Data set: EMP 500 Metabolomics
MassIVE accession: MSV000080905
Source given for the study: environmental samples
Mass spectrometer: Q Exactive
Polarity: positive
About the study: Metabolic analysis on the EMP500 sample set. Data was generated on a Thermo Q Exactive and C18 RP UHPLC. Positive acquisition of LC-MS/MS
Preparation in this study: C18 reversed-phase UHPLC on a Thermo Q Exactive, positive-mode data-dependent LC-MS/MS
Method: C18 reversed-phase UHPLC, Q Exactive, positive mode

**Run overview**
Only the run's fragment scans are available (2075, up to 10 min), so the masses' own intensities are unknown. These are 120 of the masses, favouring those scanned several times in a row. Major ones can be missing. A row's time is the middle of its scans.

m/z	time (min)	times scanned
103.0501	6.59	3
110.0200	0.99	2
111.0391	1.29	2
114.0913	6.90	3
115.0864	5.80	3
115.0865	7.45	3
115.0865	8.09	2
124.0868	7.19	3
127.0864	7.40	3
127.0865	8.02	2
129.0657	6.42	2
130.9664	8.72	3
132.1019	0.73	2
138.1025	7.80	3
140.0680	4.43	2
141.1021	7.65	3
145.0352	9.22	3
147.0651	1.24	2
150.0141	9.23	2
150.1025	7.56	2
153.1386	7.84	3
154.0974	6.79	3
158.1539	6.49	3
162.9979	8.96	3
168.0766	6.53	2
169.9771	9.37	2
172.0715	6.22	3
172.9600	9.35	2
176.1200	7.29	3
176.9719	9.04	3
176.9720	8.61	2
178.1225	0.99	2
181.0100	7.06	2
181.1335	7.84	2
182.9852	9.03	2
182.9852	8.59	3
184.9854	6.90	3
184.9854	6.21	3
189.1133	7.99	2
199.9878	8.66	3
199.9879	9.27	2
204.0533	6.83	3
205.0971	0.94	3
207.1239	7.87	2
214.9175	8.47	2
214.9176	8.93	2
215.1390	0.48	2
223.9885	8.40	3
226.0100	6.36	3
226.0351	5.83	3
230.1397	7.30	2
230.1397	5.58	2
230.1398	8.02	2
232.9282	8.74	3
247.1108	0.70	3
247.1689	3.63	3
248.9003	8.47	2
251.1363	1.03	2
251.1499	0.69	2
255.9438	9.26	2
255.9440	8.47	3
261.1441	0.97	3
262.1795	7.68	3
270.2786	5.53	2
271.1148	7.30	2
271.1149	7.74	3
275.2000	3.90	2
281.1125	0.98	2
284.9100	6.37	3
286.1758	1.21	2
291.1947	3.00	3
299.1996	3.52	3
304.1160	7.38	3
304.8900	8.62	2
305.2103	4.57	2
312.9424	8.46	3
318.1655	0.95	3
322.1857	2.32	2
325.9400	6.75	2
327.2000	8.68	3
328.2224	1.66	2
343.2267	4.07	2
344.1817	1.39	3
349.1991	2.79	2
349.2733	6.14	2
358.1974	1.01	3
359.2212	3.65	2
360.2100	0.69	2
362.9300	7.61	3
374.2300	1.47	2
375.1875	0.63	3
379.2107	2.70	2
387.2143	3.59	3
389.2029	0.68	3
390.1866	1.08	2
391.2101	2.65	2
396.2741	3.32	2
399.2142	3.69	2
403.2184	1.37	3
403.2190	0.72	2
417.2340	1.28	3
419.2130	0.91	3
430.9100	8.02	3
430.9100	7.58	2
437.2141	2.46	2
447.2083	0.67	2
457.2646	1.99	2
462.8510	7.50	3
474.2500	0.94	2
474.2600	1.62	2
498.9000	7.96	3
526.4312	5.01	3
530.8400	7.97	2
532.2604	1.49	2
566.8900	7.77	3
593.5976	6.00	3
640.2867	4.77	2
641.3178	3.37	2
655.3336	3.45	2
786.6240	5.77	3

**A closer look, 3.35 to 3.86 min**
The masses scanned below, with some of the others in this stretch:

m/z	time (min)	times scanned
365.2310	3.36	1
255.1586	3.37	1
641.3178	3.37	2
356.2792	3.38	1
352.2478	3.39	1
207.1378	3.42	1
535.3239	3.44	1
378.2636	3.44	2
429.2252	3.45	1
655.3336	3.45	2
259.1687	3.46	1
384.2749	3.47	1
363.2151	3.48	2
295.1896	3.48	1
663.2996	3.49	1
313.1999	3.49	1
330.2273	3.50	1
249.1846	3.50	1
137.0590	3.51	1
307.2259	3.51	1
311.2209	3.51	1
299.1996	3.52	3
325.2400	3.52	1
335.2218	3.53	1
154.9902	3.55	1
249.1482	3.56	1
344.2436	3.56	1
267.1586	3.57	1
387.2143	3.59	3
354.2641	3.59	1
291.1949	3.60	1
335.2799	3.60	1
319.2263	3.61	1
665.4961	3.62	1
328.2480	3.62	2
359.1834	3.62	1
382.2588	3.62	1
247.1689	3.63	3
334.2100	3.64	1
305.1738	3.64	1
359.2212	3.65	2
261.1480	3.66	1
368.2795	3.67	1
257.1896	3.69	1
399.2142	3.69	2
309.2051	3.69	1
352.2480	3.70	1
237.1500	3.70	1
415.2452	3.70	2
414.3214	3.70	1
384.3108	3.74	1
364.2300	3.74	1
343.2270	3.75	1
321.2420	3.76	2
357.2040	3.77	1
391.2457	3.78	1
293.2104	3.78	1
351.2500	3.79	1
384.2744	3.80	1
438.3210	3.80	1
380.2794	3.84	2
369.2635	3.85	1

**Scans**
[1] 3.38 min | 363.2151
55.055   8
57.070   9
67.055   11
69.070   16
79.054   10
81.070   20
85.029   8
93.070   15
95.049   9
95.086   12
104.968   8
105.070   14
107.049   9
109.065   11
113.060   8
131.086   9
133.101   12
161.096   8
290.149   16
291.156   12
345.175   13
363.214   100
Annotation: Fragments with one fitting formula: 133.101 C10H13+, 131.086 C10H11+, 109.065 C7H9O+, 107.049 C7H7O+, 105.070 C8H9+, 95.086 C7H11+, 95.049 C6H7O+, 93.070 C7H9+, 85.029 C4H5O2+, 81.070 C6H9+, 79.054 C6H7+, 69.070 C5H9+, 67.055 C5H7+, 57.070 C4H9+, 55.055 C4H7+.

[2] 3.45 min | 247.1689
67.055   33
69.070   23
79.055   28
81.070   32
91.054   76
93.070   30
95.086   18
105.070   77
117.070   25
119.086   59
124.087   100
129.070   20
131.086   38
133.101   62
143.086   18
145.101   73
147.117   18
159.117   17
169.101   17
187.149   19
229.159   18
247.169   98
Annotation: Composition C16H23O2+; not identified further.
Peak formulas, by exact mass: m/z 67.055 C5H7+ | m/z 69.070 C5H9+ | m/z 79.055 C6H7+ | m/z 81.070 C6H9+ | m/z 91.054 C7H7+ | m/z 93.070 C7H9+ | m/z 95.086 C7H11+ | m/z 105.070 C8H9+ | m/z 117.070 C9H9+ | m/z 119.086 C9H11+ | m/z 129.070 C10H9+ | m/z 131.086 C10H11+ | m/z 133.101 C10H13+ | m/z 143.086 C11H11+ | m/z 145.101 C11H13+ | m/z 147.117 C11H15+ | m/z 159.117 C12H15+ loss of C4H8O2 | m/z 169.101 C13H13+ | m/z 187.149 C14H19+ loss of C2H4O2 | m/z 229.159 C16H21O+ loss of H2O | m/z 247.169 precursor

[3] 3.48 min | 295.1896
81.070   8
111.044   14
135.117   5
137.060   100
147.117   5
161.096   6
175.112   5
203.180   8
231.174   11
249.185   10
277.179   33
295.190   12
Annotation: Composition C17H27O4+; not identified further.
Peak formulas, by exact mass: m/z 81.070 C6H9+ | m/z 111.044 C6H7O2+ | m/z 135.117 C10H15+ | m/z 137.060 C8H9O2+ | m/z 147.117 C11H15+ | m/z 161.096 C11H13O+ | m/z 175.112 C12H15O+ | m/z 203.180 C15H23+ loss of C2H4O4 | m/z 231.174 C16H23O+ loss of CH2O2 + H2O | m/z 249.185 C16H25O2+ loss of CH2O2 | m/z 277.179 C17H25O3+ loss of H2O | m/z 295.190 precursor

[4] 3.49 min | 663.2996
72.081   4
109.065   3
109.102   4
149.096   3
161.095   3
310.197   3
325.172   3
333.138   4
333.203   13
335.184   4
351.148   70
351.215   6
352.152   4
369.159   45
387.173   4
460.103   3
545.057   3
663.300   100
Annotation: Fragments with one fitting formula: 109.102 C8H13+, 72.081 C4H10N+.

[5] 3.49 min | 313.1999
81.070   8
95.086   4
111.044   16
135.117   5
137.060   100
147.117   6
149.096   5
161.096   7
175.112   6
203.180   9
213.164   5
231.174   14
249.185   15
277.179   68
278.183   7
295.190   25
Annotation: Composition C17H29O5+; not identified further.
Peak formulas, by exact mass: m/z 81.070 C6H9+ | m/z 95.086 C7H11+ | m/z 111.044 C6H7O2+ | m/z 135.117 C10H15+ | m/z 137.060 C8H9O2+ | m/z 147.117 C11H15+ | m/z 149.096 C10H13O+ | m/z 161.096 C11H13O+ | m/z 203.180 C15H23+ | m/z 213.164 C16H21+ | m/z 231.174 C16H23O+ | m/z 249.185 C16H25O2+ loss of CH2O2 + H2O | m/z 277.179 C17H25O3+ loss of 2 H2O | m/z 295.190 C17H27O4+ loss of H2O

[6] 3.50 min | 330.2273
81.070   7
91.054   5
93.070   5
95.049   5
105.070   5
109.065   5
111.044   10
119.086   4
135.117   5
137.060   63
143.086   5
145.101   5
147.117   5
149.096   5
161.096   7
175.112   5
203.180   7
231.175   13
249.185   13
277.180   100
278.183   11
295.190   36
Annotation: Ion C17H32NO5+, likely [M+NH4]+ of C17H28O5; structure open.
Peak formulas, by exact mass: m/z 81.070 C6H9+ | m/z 91.054 C7H7+ | m/z 93.070 C7H9+ | m/z 95.049 C6H7O+ | m/z 105.070 C8H9+ | m/z 109.065 C7H9O+ | m/z 111.044 C6H7O2+ | m/z 119.086 C9H11+ | m/z 135.117 C10H15+ | m/z 137.060 C8H9O2+ | m/z 143.086 C11H11+ | m/z 145.101 C11H13+ | m/z 147.117 C11H15+ | m/z 149.096 C10H13O+ | m/z 161.096 C11H13O+ | m/z 175.112 C12H15O+ | m/z 203.180 C15H23+ | m/z 231.175 C16H23O+ | m/z 249.185 C16H25O2+ | m/z 277.180 C17H25O3+ loss of 2 H2O + NH3 | m/z 295.190 C17H27O4+ loss of H2O + NH3
Chance of each structure for C17H28O5 [M+NH4]+: 41% 11-(2-hydroxy-3,4-dimethyl-5-oxofuran-2-yl)undecanoic acid, CC1=C(C)C(O)(CCCCCCCCCCC(=O)O)OC1=O | 3% O=C(O)CCCCCCCCCCCCC1=CC(=O)OC1O (in silico) | 56% not listed

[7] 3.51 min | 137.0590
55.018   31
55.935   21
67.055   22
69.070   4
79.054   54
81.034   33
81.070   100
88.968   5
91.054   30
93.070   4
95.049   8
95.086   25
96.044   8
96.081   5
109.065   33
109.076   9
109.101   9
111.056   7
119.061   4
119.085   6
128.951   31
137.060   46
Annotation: Composition C8H9O2+; not identified further.
Peak formulas, by exact mass: m/z 55.018 C3H3O+ loss of C5H6O | m/z 67.055 C5H7+ loss of C3H2O2 | m/z 79.054 C6H7+ loss of C2H2O2 | m/z 81.034 C5H5O+ loss of C3H4O | m/z 81.070 C6H9+ loss of C2O2 | m/z 91.054 C7H7+ loss of CH2O2 | m/z 93.070 C7H9+ loss of CO2 | m/z 95.049 C6H7O+ loss of C2H2O | m/z 109.065 C7H9O+ loss of CO | m/z 137.060 precursor

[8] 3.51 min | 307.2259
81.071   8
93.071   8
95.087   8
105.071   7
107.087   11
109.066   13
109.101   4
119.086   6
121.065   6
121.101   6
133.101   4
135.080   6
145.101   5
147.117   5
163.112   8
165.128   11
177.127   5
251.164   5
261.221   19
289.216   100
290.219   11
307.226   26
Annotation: Composition C19H31O3+; not identified further.
Peak formulas, by exact mass: m/z 109.101 C8H13+ | m/z 119.086 C9H11+ | m/z 121.065 C8H9O+ | m/z 121.101 C9H13+ | m/z 133.101 C10H13+ | m/z 135.080 C9H11O+ | m/z 145.101 C11H13+ | m/z 147.117 C11H15+ | m/z 163.112 C11H15O+ | m/z 165.128 C11H17O+ | m/z 177.127 C12H17O+ | m/z 251.164 C15H23O3+ loss of C4H8 | m/z 261.221 C18H29O+ loss of CH2O2 | m/z 289.216 C19H29O2+ loss of H2O | m/z 307.226 precursor

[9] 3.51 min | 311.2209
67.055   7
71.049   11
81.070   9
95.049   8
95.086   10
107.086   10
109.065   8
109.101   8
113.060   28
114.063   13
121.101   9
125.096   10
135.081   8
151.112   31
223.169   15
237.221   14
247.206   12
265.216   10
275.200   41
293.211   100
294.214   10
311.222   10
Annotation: Composition C18H31O4+; not identified further.
Peak formulas, by exact mass: m/z 67.055 C5H7+ | m/z 71.049 C4H7O+ | m/z 81.070 C6H9+ | m/z 95.049 C6H7O+ | m/z 95.086 C7H11+ | m/z 107.086 C8H11+ | m/z 109.065 C7H9O+ | m/z 109.101 C8H13+ | m/z 113.060 C6H9O2+ | m/z 121.101 C9H13+ | m/z 125.096 C8H13O+ | m/z 135.081 C9H11O+ | m/z 151.112 C10H15O+ | m/z 223.169 C14H23O2+ loss of C4H8O2 | m/z 237.221 C16H29O+ loss of C2H2O3 | m/z 247.206 C17H27O+ loss of CH2O2 + H2O | m/z 265.216 C17H29O2+ loss of CH2O2 | m/z 275.200 C18H27O2+ loss of 2 H2O | m/z 293.211 C18H29O3+ loss of H2O | m/z 311.222 precursor

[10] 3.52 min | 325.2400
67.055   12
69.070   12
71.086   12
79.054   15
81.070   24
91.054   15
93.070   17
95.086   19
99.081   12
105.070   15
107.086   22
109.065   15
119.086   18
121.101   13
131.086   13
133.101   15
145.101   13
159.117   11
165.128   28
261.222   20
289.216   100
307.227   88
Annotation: Fragments with one fitting formula: 133.101 C10H13+, 121.101 C9H13+, 119.086 C9H11+, 107.086 C8H11+, 105.070 C8H9+, 99.081 C6H11O+, 95.086 C7H11+, 93.070 C7H9+, 91.054 C7H7+, 81.070 C6H9+, 79.054 C6H7+, 71.086 C5H11+, 69.070 C5H9+, 67.055 C5H7+.

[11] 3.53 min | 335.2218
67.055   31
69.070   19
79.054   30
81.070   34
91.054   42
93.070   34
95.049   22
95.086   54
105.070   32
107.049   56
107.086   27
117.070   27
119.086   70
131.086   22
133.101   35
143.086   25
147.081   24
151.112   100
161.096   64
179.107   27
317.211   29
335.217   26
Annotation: Composition C20H31O4+; not identified further.
Peak formulas, by exact mass: m/z 67.055 C5H7+ | m/z 69.070 C5H9+ | m/z 79.054 C6H7+ | m/z 81.070 C6H9+ | m/z 91.054 C7H7+ | m/z 93.070 C7H9+ | m/z 95.049 C6H7O+ | m/z 95.086 C7H11+ | m/z 105.070 C8H9+ | m/z 107.049 C7H7O+ | m/z 107.086 C8H11+ | m/z 117.070 C9H9+ | m/z 119.086 C9H11+ | m/z 131.086 C10H11+ | m/z 133.101 C10H13+ | m/z 143.086 C11H11+ | m/z 147.081 C10H11O+ | m/z 151.112 C10H15O+ | m/z 161.096 C11H13O+ | m/z 179.107 C11H15O2+ | m/z 317.211 C20H29O3+ loss of H2O

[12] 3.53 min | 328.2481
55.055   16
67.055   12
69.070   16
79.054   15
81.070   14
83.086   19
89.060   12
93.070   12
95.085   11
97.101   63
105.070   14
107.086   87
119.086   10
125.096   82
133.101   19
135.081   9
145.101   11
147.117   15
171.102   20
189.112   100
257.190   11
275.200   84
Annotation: Composition C18H34NO4+; not identified further.
Peak formulas, by exact mass: m/z 55.055 C4H7+ | m/z 67.055 C5H7+ | m/z 69.070 C5H9+ | m/z 79.054 C6H7+ | m/z 81.070 C6H9+ | m/z 83.086 C6H11+ | m/z 93.070 C7H9+ | m/z 95.085 C7H11+ | m/z 97.101 C7H13+ | m/z 105.070 C8H9+ | m/z 107.086 C8H11+ | m/z 119.086 C9H11+ | m/z 125.096 C8H13O+ | m/z 133.101 C10H13+ | m/z 135.081 C9H11O+ | m/z 145.101 C11H13+ | m/z 147.117 C11H15+ | m/z 171.102 C9H15O3+ | m/z 189.112 C9H17O4+ | m/z 257.190 C18H25O+ | m/z 275.200 C18H27O2+ loss of 2 H2O + NH3

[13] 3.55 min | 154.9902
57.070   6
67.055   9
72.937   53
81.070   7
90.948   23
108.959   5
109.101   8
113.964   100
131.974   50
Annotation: Reads as inorganic or metal-containing ion.

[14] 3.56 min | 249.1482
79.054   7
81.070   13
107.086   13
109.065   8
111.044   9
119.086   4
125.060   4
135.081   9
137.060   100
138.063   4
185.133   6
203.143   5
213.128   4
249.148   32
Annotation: Composition C15H21O3+; not identified further.
Peak formulas, by exact mass: m/z 79.054 C6H7+ | m/z 81.070 C6H9+ | m/z 107.086 C8H11+ | m/z 109.065 C7H9O+ | m/z 111.044 C6H7O2+ | m/z 119.086 C9H11+ | m/z 125.060 C7H9O2+ | m/z 135.081 C9H11O+ | m/z 137.060 C8H9O2+ | m/z 185.133 C14H17+ loss of CH2O2 + H2O | m/z 203.143 C14H19O+ loss of CH2O2 | m/z 213.128 C15H17O+ loss of 2 H2O | m/z 249.148 precursor

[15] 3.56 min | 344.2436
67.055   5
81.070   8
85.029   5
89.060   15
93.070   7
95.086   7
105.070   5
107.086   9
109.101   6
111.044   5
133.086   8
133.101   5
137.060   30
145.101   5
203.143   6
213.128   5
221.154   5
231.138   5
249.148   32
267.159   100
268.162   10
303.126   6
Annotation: Ion C18H34NO5+, likely [M+NH4]+ of C18H30O5; structure open. This scan alone may not settle the call.
Peak formulas, by exact mass: m/z 67.055 C5H7+ | m/z 81.070 C6H9+ | m/z 85.029 C4H5O2+ | m/z 93.070 C7H9+ | m/z 95.086 C7H11+ | m/z 105.070 C8H9+ | m/z 107.086 C8H11+ | m/z 109.101 C8H13+ | m/z 111.044 C6H7O2+ | m/z 133.101 C10H13+ | m/z 137.060 C8H9O2+ | m/z 145.101 C11H13+ | m/z 213.128 C15H17O+ | m/z 231.138 C15H19O2+ | m/z 249.148 C15H21O3+ | m/z 267.159 C15H23O4+

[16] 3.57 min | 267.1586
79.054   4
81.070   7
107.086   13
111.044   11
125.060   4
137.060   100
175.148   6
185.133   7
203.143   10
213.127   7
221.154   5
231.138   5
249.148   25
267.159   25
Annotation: Composition C15H23O4+; not identified further.
Peak formulas, by exact mass: m/z 79.054 C6H7+ | m/z 81.070 C6H9+ | m/z 107.086 C8H11+ | m/z 111.044 C6H7O2+ | m/z 125.060 C7H9O2+ | m/z 137.060 C8H9O2+ | m/z 175.148 C13H19+ loss of C2H4O4 | m/z 185.133 C14H17+ | m/z 203.143 C14H19O+ loss of CH2O2 + H2O | m/z 213.127 C15H17O+ loss of 3 H2O | m/z 221.154 C14H21O2+ loss of CH2O2 | m/z 231.138 C15H19O2+ loss of 2 H2O | m/z 249.148 C15H21O3+ loss of H2O | m/z 267.159 precursor

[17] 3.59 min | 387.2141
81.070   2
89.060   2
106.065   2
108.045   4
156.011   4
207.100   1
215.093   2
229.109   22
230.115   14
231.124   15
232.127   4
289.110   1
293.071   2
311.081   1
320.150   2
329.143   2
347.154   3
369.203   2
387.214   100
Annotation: Ion formula probably C21H32NaO5+. This scan alone may not settle the call.

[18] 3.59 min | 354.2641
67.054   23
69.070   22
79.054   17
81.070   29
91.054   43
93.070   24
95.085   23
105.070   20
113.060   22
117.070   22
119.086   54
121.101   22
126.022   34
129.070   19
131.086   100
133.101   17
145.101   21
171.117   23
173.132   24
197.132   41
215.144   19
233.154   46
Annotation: Ion C20H36NO4+, likely [M+NH4]+ of C20H32O4; structure open.
Peak formulas, by exact mass: m/z 67.054 C5H7+ | m/z 69.070 C5H9+ | m/z 79.054 C6H7+ | m/z 81.070 C6H9+ | m/z 91.054 C7H7+ | m/z 93.070 C7H9+ | m/z 95.085 C7H11+ | m/z 105.070 C8H9+ | m/z 113.060 C6H9O2+ | m/z 117.070 C9H9+ | m/z 119.086 C9H11+ | m/z 121.101 C9H13+ | m/z 129.070 C10H9+ | m/z 131.086 C10H11+ | m/z 133.101 C10H13+ | m/z 145.101 C11H13+ | m/z 171.117 C13H15+ | m/z 173.132 C13H17+

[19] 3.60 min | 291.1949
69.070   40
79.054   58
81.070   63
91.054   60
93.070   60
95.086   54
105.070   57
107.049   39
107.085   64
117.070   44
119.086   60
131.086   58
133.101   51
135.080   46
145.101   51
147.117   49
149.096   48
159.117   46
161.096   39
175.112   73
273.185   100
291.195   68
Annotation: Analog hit: FA 18:2;O3 | [M+H-2H2O]+ | delta -2.0157 | -H2. That gives C18H27O3+. Treat the relationship as a lead only.
Peak formulas, by exact mass: m/z 69.070 C5H9+ | m/z 79.054 C6H7+ | m/z 81.070 C6H9+ | m/z 91.054 C7H7+ | m/z 93.070 C7H9+ | m/z 95.086 C7H11+ | m/z 105.070 C8H9+ | m/z 107.049 C7H7O+ | m/z 107.085 C8H11+ | m/z 117.070 C9H9+ | m/z 119.086 C9H11+ | m/z 131.086 C10H11+ | m/z 133.101 C10H13+ | m/z 135.080 C9H11O+ | m/z 145.101 C11H13+ | m/z 147.117 C11H15+ | m/z 149.096 C10H13O+ | m/z 159.117 C12H15+ | m/z 161.096 C11H13O+ | m/z 273.185 C18H25O2+ loss of H2O | m/z 291.195 precursor

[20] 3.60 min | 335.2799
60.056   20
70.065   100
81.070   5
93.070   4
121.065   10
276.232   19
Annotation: Fragments with one fitting formula: 121.065 C8H9O+, 70.065 C4H8N+. Possible markers: 70.065 (proline immonium). Formula candidates: C19H35N4O+ 0.27.

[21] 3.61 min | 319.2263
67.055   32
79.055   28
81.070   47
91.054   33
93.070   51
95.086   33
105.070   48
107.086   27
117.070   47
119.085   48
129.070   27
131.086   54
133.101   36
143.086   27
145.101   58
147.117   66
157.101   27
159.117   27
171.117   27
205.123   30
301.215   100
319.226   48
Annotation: Composition C20H31O3+; not identified further.
Peak formulas, by exact mass: m/z 67.055 C5H7+ | m/z 79.055 C6H7+ | m/z 81.070 C6H9+ | m/z 91.054 C7H7+ | m/z 93.070 C7H9+ | m/z 95.086 C7H11+ | m/z 105.070 C8H9+ | m/z 107.086 C8H11+ | m/z 117.070 C9H9+ | m/z 119.085 C9H11+ | m/z 129.070 C10H9+ | m/z 131.086 C10H11+ | m/z 133.101 C10H13+ | m/z 143.086 C11H11+ | m/z 145.101 C11H13+ | m/z 147.117 C11H15+ | m/z 157.101 C12H13+ | m/z 159.117 C12H15+ | m/z 171.117 C13H15+ | m/z 205.123 C13H17O2+ | m/z 301.215 C20H29O2+ loss of H2O | m/z 319.226 precursor

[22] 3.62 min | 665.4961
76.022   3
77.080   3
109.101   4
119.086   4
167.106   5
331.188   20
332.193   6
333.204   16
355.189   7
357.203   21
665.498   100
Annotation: Fragments with one fitting formula: 119.086 C9H11+, 109.101 C8H13+.

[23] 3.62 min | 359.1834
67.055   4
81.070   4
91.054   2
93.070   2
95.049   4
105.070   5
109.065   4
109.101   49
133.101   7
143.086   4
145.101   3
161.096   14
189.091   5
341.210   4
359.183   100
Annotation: Ion formula probably C21H27O5+. This scan alone may not settle the call.
Peak formulas, by exact mass: m/z 67.055 C5H7+ | m/z 81.070 C6H9+ | m/z 91.054 C7H7+ | m/z 93.070 C7H9+ | m/z 95.049 C6H7O+ | m/z 105.070 C8H9+ | m/z 109.065 C7H9O+ | m/z 109.101 C8H13+ | m/z 133.101 C10H13+ | m/z 143.086 C11H11+ | m/z 145.101 C11H13+ | m/z 161.096 C11H13O+ | m/z 189.091 C12H13O2+ | m/z 359.183 precursor

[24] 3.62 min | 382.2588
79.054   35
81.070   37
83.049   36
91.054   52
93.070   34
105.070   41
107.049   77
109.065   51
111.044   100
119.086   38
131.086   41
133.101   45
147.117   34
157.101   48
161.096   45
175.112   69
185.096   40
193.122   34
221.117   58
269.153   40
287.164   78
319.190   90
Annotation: Ion formula probably C21H36NO5+.
Peak formulas, by exact mass: m/z 79.054 C6H7+ | m/z 81.070 C6H9+ | m/z 83.049 C5H7O+ | m/z 91.054 C7H7+ | m/z 93.070 C7H9+ | m/z 105.070 C8H9+ | m/z 107.049 C7H7O+ | m/z 109.065 C7H9O+ | m/z 111.044 C6H7O2+ | m/z 119.086 C9H11+ | m/z 131.086 C10H11+ | m/z 133.101 C10H13+ | m/z 147.117 C11H15+ | m/z 157.101 C12H13+ | m/z 161.096 C11H13O+ | m/z 175.112 C12H15O+ | m/z 185.096 C13H13O+ | m/z 193.122 C12H17O2+ | m/z 221.117 C13H17O3+ | m/z 269.153 C18H21O2+ | m/z 287.164 C18H23O3+ | m/z 319.190 C19H27O4+

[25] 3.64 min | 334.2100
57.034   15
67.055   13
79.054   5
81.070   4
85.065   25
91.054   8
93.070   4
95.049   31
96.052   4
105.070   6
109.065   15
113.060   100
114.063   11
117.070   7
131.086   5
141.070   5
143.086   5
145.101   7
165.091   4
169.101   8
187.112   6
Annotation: Fragments with one fitting formula: 131.086 C10H11+, 117.070 C9H9+, 113.060 C6H9O2+, 109.065 C7H9O+, 105.070 C8H9+, 95.049 C6H7O+, 91.054 C7H7+, 85.065 C5H9O+, 67.055 C5H7+, 57.034 C3H5O+.

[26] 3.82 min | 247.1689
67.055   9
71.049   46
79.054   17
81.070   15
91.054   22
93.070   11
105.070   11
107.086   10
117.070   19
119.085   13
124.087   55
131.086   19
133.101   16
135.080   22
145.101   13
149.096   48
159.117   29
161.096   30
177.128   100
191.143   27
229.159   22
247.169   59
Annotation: Composition C16H23O2+; not identified further.
Peak formulas, by exact mass: m/z 67.055 C5H7+ | m/z 71.049 C4H7O+ | m/z 79.054 C6H7+ | m/z 81.070 C6H9+ | m/z 91.054 C7H7+ | m/z 93.070 C7H9+ | m/z 105.070 C8H9+ | m/z 107.086 C8H11+ | m/z 117.070 C9H9+ | m/z 119.085 C9H11+ | m/z 131.086 C10H11+ | m/z 133.101 C10H13+ | m/z 135.080 C9H11O+ | m/z 145.101 C11H13+ | m/z 149.096 C10H13O+ loss of C6H10O | m/z 159.117 C12H15+ loss of C4H8O2 | m/z 161.096 C11H13O+ loss of C5H10O | m/z 177.128 C12H17O+ loss of C4H6O | m/z 191.143 C13H19O+ loss of C3H4O | m/z 229.159 C16H21O+ loss of H2O | m/z 247.169 precursor

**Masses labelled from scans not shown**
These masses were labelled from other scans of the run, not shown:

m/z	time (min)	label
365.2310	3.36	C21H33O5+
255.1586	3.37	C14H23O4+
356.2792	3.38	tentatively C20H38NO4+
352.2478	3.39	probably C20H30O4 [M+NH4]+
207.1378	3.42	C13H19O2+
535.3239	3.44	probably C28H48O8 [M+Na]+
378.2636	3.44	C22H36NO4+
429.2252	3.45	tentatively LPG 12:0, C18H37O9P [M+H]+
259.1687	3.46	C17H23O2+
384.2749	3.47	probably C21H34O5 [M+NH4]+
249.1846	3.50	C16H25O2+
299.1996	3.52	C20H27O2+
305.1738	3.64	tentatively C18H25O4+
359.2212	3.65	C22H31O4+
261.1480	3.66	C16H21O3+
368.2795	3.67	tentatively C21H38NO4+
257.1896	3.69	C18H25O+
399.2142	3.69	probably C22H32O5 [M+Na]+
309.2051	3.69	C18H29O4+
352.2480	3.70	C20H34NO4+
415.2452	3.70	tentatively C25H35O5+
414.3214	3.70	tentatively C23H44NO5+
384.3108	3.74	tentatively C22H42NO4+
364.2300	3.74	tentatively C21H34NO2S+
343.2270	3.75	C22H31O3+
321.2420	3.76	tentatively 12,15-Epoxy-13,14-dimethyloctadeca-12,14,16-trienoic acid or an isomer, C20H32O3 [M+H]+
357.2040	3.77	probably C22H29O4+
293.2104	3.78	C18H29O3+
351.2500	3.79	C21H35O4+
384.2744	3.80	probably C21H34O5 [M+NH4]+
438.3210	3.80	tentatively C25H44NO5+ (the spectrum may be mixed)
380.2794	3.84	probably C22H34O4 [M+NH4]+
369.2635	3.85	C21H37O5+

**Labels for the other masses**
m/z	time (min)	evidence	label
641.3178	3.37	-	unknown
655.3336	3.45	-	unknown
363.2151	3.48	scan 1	unknown
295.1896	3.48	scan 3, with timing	probably [M+H-H2O]+ of the molecule that gives 330.2273 (C17H28O5)
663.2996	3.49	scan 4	unknown
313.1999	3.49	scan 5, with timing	probably [M+H]+ of the molecule that gives 330.2273 (C17H28O5)
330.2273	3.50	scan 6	probably C17H28O5 [M+NH4]+
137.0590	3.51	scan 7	C8H9O2+
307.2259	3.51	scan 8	C19H31O3+
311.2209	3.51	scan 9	C18H31O4+
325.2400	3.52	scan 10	unknown
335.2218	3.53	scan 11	C20H31O4+
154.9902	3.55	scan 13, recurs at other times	probably an inorganic or metal-containing ion (perhaps background, or a peak's tail)
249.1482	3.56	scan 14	C15H21O3+
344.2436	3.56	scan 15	probably C18H30O5 [M+NH4]+
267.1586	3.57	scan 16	C15H23O4+
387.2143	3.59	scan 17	tentatively C21H32NaO5+
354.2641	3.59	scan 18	probably C20H32O4 [M+NH4]+
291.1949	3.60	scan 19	C18H27O3+
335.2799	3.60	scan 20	unknown
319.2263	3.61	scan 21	C20H31O3+
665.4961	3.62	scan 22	unknown
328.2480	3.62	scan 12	C18H34NO4+
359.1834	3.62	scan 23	tentatively C21H27O5+
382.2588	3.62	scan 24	tentatively C21H36NO5+
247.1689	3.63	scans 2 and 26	C16H23O2+
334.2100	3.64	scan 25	unknown
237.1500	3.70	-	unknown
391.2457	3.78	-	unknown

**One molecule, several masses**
- At 3.50 min, 3 masses probably come from one molecule, C17H28O5: 330.2273 [M+NH4]+, 313.1999 [M+H]+ and 295.1896 [M+H-H2O]+.